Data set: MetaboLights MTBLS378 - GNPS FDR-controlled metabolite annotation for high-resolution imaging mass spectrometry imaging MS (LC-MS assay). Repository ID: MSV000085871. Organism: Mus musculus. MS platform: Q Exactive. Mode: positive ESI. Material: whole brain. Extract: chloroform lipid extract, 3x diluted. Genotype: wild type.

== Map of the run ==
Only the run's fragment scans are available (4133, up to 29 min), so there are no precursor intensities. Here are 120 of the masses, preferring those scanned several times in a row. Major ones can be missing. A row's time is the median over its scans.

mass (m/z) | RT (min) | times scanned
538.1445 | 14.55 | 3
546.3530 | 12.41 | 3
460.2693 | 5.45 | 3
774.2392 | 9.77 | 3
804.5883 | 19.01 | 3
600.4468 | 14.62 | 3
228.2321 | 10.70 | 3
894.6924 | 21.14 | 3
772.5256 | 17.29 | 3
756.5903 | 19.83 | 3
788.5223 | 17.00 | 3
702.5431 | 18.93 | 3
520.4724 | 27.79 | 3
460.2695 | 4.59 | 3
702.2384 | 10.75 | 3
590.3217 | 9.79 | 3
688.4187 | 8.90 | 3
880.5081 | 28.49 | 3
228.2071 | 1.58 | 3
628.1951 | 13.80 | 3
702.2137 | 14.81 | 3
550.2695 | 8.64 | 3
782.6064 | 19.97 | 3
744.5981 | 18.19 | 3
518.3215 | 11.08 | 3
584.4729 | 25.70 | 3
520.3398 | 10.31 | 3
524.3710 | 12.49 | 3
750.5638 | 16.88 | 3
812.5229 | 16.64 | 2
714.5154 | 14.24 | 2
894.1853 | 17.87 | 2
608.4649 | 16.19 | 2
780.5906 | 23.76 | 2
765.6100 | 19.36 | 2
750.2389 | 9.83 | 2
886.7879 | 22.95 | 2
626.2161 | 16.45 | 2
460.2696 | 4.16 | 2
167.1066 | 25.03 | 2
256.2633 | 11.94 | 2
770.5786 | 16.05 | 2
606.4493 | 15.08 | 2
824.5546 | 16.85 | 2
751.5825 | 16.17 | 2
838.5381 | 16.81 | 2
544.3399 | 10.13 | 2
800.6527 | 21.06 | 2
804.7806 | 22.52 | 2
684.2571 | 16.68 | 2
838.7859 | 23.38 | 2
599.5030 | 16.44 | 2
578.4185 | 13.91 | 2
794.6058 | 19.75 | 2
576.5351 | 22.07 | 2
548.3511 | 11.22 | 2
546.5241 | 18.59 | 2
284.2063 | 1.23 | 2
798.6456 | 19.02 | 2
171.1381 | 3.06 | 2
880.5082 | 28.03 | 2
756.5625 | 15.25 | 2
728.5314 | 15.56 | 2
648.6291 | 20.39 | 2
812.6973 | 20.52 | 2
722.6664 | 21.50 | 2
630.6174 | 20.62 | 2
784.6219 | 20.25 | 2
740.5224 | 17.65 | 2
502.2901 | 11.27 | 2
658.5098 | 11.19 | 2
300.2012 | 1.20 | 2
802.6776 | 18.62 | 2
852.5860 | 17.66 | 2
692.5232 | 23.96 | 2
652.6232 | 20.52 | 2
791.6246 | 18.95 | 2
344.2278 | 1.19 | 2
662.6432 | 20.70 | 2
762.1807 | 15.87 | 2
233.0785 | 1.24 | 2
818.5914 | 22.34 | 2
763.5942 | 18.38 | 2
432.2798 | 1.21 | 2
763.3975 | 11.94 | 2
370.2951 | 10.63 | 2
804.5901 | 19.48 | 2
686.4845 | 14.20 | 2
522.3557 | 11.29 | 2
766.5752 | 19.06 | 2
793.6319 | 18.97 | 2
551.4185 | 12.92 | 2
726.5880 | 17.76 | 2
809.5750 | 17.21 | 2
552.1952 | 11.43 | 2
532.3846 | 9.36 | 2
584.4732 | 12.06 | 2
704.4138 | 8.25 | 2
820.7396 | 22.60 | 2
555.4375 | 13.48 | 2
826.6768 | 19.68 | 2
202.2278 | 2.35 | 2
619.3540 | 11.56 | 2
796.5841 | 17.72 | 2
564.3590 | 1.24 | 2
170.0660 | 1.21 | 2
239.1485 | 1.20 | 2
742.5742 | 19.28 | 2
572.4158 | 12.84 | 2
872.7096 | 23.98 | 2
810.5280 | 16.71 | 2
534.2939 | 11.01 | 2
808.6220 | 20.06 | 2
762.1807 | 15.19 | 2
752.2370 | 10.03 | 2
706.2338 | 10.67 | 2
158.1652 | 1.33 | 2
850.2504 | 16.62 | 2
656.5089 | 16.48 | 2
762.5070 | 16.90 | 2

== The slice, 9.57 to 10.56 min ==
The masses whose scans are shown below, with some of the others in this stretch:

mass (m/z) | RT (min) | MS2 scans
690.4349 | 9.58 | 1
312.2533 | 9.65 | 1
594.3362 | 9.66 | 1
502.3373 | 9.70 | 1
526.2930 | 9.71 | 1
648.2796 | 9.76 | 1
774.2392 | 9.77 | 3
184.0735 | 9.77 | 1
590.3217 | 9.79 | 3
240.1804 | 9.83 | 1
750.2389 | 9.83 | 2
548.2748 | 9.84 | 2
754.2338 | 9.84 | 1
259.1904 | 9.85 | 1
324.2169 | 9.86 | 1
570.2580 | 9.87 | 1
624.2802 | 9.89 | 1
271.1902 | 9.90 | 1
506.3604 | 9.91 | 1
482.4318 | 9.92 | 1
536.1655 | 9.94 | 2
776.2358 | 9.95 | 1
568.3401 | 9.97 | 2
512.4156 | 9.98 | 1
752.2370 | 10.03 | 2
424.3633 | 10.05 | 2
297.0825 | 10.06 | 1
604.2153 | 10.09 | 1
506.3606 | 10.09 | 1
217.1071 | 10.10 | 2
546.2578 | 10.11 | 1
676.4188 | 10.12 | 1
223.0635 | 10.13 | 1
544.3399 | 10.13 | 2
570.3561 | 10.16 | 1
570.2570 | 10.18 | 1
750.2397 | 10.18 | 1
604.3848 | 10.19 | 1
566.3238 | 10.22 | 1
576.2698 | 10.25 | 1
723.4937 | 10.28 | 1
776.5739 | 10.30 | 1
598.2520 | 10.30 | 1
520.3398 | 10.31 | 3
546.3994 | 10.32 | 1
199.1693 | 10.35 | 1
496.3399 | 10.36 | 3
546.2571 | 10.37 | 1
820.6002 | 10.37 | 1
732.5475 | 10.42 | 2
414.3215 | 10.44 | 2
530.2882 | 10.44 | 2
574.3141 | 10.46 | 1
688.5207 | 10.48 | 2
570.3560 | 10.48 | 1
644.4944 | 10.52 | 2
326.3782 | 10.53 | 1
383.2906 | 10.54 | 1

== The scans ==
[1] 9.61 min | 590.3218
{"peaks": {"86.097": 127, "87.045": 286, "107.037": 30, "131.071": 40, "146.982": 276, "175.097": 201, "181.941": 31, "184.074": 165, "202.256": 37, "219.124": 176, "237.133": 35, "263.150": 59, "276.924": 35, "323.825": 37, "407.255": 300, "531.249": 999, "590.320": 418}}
A weak lead: LPC 22:6, C30H50NO7P, [M+Na]+. Confidence 0.60.
Assigned peaks:
  86.097 C5H12N+
  87.045 C4H7O2+
  146.982 C2H5NaO4P+
  175.097 C8H15O4+
  531.249 C27H41NaO7P+
  590.320 C30H50NNaO7P+ (precursor)

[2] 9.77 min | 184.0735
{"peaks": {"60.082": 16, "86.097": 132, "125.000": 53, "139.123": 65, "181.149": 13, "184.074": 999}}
Ion formula C5H15NO4P+; adduct and structure open. Confidence 1.00. Likely class: Organic phosphoric acids and derivatives. May be an in-source fragment.
Assigned peaks:
  60.082 C3H10N+
  86.097 C5H12N+
  125.000 C2H6O4P+

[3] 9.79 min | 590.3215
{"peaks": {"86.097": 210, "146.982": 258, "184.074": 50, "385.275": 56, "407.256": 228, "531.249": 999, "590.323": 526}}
A weak lead: LPC 22:6, C30H50NO7P, [M+Na]+. Confidence 0.64.
Assigned peaks:
  86.097 C5H12N+
  146.982 C2H5NaO4P+
  385.275 C25H37O3+
  531.249 C27H41NaO7P+
  590.323 C30H50NNaO7P+ (precursor)

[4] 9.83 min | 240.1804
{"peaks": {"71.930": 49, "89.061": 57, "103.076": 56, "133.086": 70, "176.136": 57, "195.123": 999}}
Ion C10H26NO5+, likely [M+NH4]+ of C10H22O5; structure open. Confidence 0.78. Likely class: Organooxygen compounds.
Ranked candidates for C10H22O5 [M+NH4]+:
  3,6,9,12-Tetraoxatetradecan-1-ol, CCOCCOCCOCCOCCO (36%)
  none of these (64%)
Assigned peaks:
  89.061 C4H9O2+
  103.076 C5H11O2+
  195.123 C8H19O5+

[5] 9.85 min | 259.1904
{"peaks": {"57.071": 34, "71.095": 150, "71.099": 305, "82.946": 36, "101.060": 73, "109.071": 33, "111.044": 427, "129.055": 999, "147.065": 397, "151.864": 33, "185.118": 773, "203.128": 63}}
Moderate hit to dibutyladipate, CCCCOC(=O)CCCCC(=O)OCCCC; C14H26O4 as [M+H]+. The formula is firmer than the structure.
Assigned peaks:
  101.060 C5H9O2+
  111.044 C6H7O2+
  129.055 C6H9O3+
  147.065 C6H11O4+
  185.118 C10H17O3+
  203.128 C10H19O4+

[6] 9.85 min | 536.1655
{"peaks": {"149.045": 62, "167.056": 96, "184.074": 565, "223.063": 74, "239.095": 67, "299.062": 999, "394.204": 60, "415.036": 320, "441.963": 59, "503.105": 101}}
Likely siloxane background ion. Confidence 0.95.

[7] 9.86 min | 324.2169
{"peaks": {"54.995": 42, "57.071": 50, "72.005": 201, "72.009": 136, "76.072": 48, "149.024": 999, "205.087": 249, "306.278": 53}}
Ion formula C18H30NO4+; adduct and structure open. Confidence 0.98.
Assigned peaks:
  149.024 C8H5O3+

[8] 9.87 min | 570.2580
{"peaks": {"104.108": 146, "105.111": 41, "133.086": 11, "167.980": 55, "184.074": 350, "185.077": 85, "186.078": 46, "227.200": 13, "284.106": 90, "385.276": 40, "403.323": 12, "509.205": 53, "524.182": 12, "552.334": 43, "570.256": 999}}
Low-mass fragments fit 104.108 C5H14NO+. Candidate ion formulas, none certain: C31H37N3NaO6+, score 0.08.

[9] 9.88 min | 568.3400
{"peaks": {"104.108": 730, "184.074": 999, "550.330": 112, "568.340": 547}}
Fragments are those of a lysophosphatidylcholine. Mass fits LPC 22:6, C30H50NO7P, as [M+H]+. Double-bond position and branching are not determined.
Assigned peaks:
  104.108 C5H14NO+
  550.330 C30H49NO6P+
  568.340 C30H51NO7P+ (precursor)

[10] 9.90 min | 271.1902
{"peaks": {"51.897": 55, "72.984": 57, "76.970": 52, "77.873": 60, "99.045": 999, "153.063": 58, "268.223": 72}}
Ion formula probably C15H27O4+. Confidence 0.71.
Assigned peaks:
  99.045 C5H7O2+

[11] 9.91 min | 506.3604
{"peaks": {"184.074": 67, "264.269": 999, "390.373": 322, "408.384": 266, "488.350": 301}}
Probably CerP 26:1;O2, C26H52NO6P, as [M+H]+. Confidence 0.79.
Assigned peaks:
  264.269 C18H34N+
  408.384 C26H50NO2+
  488.350 C26H51NO5P+

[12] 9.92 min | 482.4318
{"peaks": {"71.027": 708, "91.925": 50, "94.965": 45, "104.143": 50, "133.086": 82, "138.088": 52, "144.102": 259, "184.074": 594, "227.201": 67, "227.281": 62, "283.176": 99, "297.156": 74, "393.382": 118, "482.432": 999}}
Low-mass fragments fit 144.102 C7H14NO2+, 133.086 C6H13O3+.

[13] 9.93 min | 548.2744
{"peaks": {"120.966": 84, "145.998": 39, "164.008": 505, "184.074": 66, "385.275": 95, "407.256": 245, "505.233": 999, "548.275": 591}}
Ion formula C27H44NNaO7P+; adduct and structure open. Confidence 0.98.
Assigned peaks:
  164.008 C2H8NNaO4P+
  385.275 C25H37O3+
  407.256 C25H36NaO3+
  505.233 C25H39NaO7P+
  548.275 C27H44NNaO7P+ (precursor)

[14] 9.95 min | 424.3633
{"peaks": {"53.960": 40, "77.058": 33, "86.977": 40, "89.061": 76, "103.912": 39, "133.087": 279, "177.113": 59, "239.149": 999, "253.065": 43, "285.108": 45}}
Likely Laureth-5, CCCCCCCCCCCCOCCOCCOCCOCCOCCO or a close isomer (C22H46O6, [M+NH4]+). Confidence 0.74.
Ranked candidates for C22H46O6 [M+NH4]+:
  Laureth-5, CCCCCCCCCCCCOCCOCCOCCOCCOCCO (16%)
  CCCCCCCCCCC(C)OCCOCCOCCOCCOCCO (16%)
  none of these (68%)
Assigned peaks:
  239.149 C10H23O6+

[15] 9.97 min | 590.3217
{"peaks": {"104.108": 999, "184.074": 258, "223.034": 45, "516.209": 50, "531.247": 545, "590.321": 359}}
Probably LPC 22:6, C30H50NO7P, as [M+Na]+. Confidence 0.80.
Assigned peaks:
  104.108 C5H14NO+
  223.034 C5H13NaO6P+
  531.247 C27H41NaO7P+
  590.321 C30H50NNaO7P+ (precursor)

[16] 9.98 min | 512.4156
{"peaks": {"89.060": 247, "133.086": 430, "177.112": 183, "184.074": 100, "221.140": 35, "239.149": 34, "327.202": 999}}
Ion C26H58NO8+, likely [M+NH4]+ of C26H54O8; structure open. Confidence 0.95.
Ranked candidates for C26H54O8 [M+NH4]+:
  Dodecylheptaglycol, CCCCCCCCCCCCOCCOCCOCCOCCOCCOCCOCCO (14%)
  CCCCCCCCCCC(C)OCCOCCOCCOCCOCCOCCOCCO (in silico) (7%)
  CCCCCCCC(CCCC)OCCOCCOCCOCCOCCOCCOCCO (6%)
  none of these (73%)
Assigned peaks:
  89.060 C4H9O2+
  133.086 C6H13O3+
  177.112 C8H17O4+
  327.202 C14H31O8+

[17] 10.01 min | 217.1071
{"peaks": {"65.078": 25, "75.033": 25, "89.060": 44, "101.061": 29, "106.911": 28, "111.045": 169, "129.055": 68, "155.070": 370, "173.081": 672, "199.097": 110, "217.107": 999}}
Ion formula C10H17O5+; adduct and structure open. This scan alone may not settle the call. Confidence 0.97.
Assigned peaks:
  89.060 C4H9O2+
  101.061 C5H9O2+
  111.045 C6H7O2+
  129.055 C6H9O3+
  155.070 C8H11O3+
  173.081 C8H13O4+
  199.097 C10H15O4+
  217.107 C10H17O5+ (precursor)

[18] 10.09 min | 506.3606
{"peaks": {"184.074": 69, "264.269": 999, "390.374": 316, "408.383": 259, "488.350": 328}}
Probably CerP 26:1;O2, C26H52NO6P, as [M+H]+. Confidence 0.79.
Assigned peaks:
  264.269 C18H34N+
  408.383 C26H50NO2+
  488.350 C26H51NO5P+

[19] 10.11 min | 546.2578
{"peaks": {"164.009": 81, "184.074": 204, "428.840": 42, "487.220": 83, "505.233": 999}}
Candidate ion formulas, none certain: C29H37N3NaO6+, score 0.10.

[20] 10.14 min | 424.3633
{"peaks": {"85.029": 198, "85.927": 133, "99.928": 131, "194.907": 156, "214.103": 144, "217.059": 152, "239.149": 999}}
Likely Laureth-5, CCCCCCCCCCCCOCCOCCOCCOCCOCCO or a close isomer (C22H46O6, [M+NH4]+). Confidence 0.72.
Assigned peaks:
  85.029 C4H5O2+
  239.149 C10H23O6+

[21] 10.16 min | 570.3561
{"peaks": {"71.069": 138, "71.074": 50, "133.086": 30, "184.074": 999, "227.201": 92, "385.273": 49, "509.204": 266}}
Ion C30H53NO7P+, likely [M+H]+ of C30H52NO7P; structure open. Confidence 0.82.
Assigned peaks:
  227.201 C14H27O2+

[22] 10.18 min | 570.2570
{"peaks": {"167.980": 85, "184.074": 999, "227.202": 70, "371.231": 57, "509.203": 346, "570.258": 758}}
Candidate ion formulas, none certain: C31H37N3NaO6+, score 0.08.

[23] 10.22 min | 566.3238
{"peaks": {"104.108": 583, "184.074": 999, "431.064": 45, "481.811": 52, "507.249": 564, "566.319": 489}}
Ion formula C28H50NNaO7P+; adduct and structure open. Confidence 1.00.
Assigned peaks:
  104.108 C5H14NO+
  507.249 C25H41NaO7P+
  566.319 C28H50NNaO7P+ (precursor)

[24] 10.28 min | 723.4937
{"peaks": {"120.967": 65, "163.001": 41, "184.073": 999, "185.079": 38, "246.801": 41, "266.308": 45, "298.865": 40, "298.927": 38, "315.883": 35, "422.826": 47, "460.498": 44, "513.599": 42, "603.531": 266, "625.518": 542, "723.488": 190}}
Mass differences fit H3PO4 to 625.518. Candidate ion formulas, none certain: C39H73NaO8P+, score 0.31.

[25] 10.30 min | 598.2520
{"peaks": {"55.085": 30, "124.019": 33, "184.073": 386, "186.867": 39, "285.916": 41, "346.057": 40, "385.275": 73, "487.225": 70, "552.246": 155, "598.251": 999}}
Mass differences fit CH2O2 to 552.246. Candidate ion formulas, none certain: C23H47NNaO11P2+, score 0.22.

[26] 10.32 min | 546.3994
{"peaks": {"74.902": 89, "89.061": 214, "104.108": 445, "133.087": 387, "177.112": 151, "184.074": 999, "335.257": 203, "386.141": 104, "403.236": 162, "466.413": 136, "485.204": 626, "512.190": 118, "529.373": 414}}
Mass differences fit NH3 to 529.373. Low-mass fragments fit 133.087 C6H13O3+, 104.108 C5H14NO+.

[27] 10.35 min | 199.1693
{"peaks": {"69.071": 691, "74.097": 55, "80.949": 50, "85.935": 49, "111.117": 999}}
Ion C12H23O2+, likely [M+H]+ of C12H22O2; structure open. Confidence 0.78.
Ranked candidates for C12H22O2 [M+H]+:
  1-Octen-3-yl butyrate, C=CC(CCCCC)OC(=O)CCC (33%)
  none of these (67%)
Assigned peaks:
  69.071 C5H9+
  111.117 C8H15+

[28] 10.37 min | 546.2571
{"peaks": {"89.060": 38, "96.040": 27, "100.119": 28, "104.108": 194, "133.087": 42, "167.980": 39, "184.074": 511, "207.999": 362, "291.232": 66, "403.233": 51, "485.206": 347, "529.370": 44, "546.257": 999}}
Low-mass fragments fit 104.108 C5H14NO+, 89.060 C4H9O2+. Candidate ion formulas, none certain: C29H37N3NaO6+, score 0.13.

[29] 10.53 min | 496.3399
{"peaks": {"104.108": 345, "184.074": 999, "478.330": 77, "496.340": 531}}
Ion formula C24H51NO7P+; adduct and structure open. Confidence 0.99.
Assigned peaks:
  104.108 C5H14NO+
  478.330 C24H49NO6P+
  496.340 C24H51NO7P+ (precursor)

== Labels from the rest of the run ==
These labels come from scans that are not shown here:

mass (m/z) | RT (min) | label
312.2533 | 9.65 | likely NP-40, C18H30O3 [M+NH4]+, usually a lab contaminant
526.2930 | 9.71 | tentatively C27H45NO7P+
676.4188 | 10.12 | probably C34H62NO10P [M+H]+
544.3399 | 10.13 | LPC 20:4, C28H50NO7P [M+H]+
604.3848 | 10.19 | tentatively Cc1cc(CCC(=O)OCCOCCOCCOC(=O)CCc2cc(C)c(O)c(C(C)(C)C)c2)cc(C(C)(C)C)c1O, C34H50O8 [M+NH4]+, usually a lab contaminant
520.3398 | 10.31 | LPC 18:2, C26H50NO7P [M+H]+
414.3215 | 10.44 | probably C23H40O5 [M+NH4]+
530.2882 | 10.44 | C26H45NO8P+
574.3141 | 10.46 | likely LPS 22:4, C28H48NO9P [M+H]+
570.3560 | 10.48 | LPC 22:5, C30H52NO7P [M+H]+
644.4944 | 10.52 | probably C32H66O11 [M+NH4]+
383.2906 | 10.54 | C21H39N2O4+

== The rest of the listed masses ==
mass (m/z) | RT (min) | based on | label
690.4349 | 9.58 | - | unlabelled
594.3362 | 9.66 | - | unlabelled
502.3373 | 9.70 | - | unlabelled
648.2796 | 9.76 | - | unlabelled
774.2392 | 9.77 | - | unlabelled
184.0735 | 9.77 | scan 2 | C5H15NO4P+
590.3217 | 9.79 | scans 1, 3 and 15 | likely LPC 22:6, C30H50NO7P [M+Na]+
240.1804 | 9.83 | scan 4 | probably C10H22O5 [M+NH4]+
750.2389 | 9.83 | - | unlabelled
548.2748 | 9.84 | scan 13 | C27H44NNaO7P+
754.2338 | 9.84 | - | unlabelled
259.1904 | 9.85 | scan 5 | tentatively dibutyladipate or an isomer, C14H26O4 [M+H]+, usually a lab contaminant
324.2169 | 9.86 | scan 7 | C18H30NO4+
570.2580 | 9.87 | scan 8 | unlabelled
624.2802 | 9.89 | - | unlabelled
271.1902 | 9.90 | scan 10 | tentatively C15H27O4+
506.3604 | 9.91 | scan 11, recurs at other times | likely CerP 26:1;O2, C26H52NO6P [M+H]+, often an added standard (perhaps background, or a peak's tail)
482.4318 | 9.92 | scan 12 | unlabelled
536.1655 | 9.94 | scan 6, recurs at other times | probably a siloxane background ion (perhaps background, or a peak's tail)
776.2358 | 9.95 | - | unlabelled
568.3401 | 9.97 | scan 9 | LPC 22:6, C30H50NO7P [M+H]+
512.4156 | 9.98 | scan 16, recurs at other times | probably C26H54O8 [M+NH4]+ (perhaps background, or a peak's tail)
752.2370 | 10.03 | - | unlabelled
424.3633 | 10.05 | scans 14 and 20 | likely Laureth-5 or an isomer, C22H46O6 [M+NH4]+, usually a lab contaminant
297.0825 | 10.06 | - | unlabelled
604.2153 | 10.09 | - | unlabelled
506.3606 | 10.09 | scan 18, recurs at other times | likely CerP 26:1;O2, C26H52NO6P [M+H]+, often an added standard (perhaps background, or a peak's tail)
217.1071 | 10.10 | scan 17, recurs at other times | probably C10H17O5+ (perhaps background, or a peak's tail)
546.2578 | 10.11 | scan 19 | unlabelled
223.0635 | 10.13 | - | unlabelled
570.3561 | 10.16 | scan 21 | probably C30H52NO7P [M+H]+
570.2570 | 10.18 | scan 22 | unlabelled
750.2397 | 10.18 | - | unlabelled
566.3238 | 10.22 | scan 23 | C28H50NNaO7P+
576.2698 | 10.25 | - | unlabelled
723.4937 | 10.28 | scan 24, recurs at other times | unlabelled (perhaps background, or a peak's tail)
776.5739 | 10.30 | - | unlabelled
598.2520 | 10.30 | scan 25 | unlabelled
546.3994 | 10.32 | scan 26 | unlabelled
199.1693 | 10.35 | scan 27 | probably C12H22O2 [M+H]+
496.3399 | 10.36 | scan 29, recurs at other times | C24H51NO7P+ (perhaps background, or a peak's tail)
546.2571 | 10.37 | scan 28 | unlabelled
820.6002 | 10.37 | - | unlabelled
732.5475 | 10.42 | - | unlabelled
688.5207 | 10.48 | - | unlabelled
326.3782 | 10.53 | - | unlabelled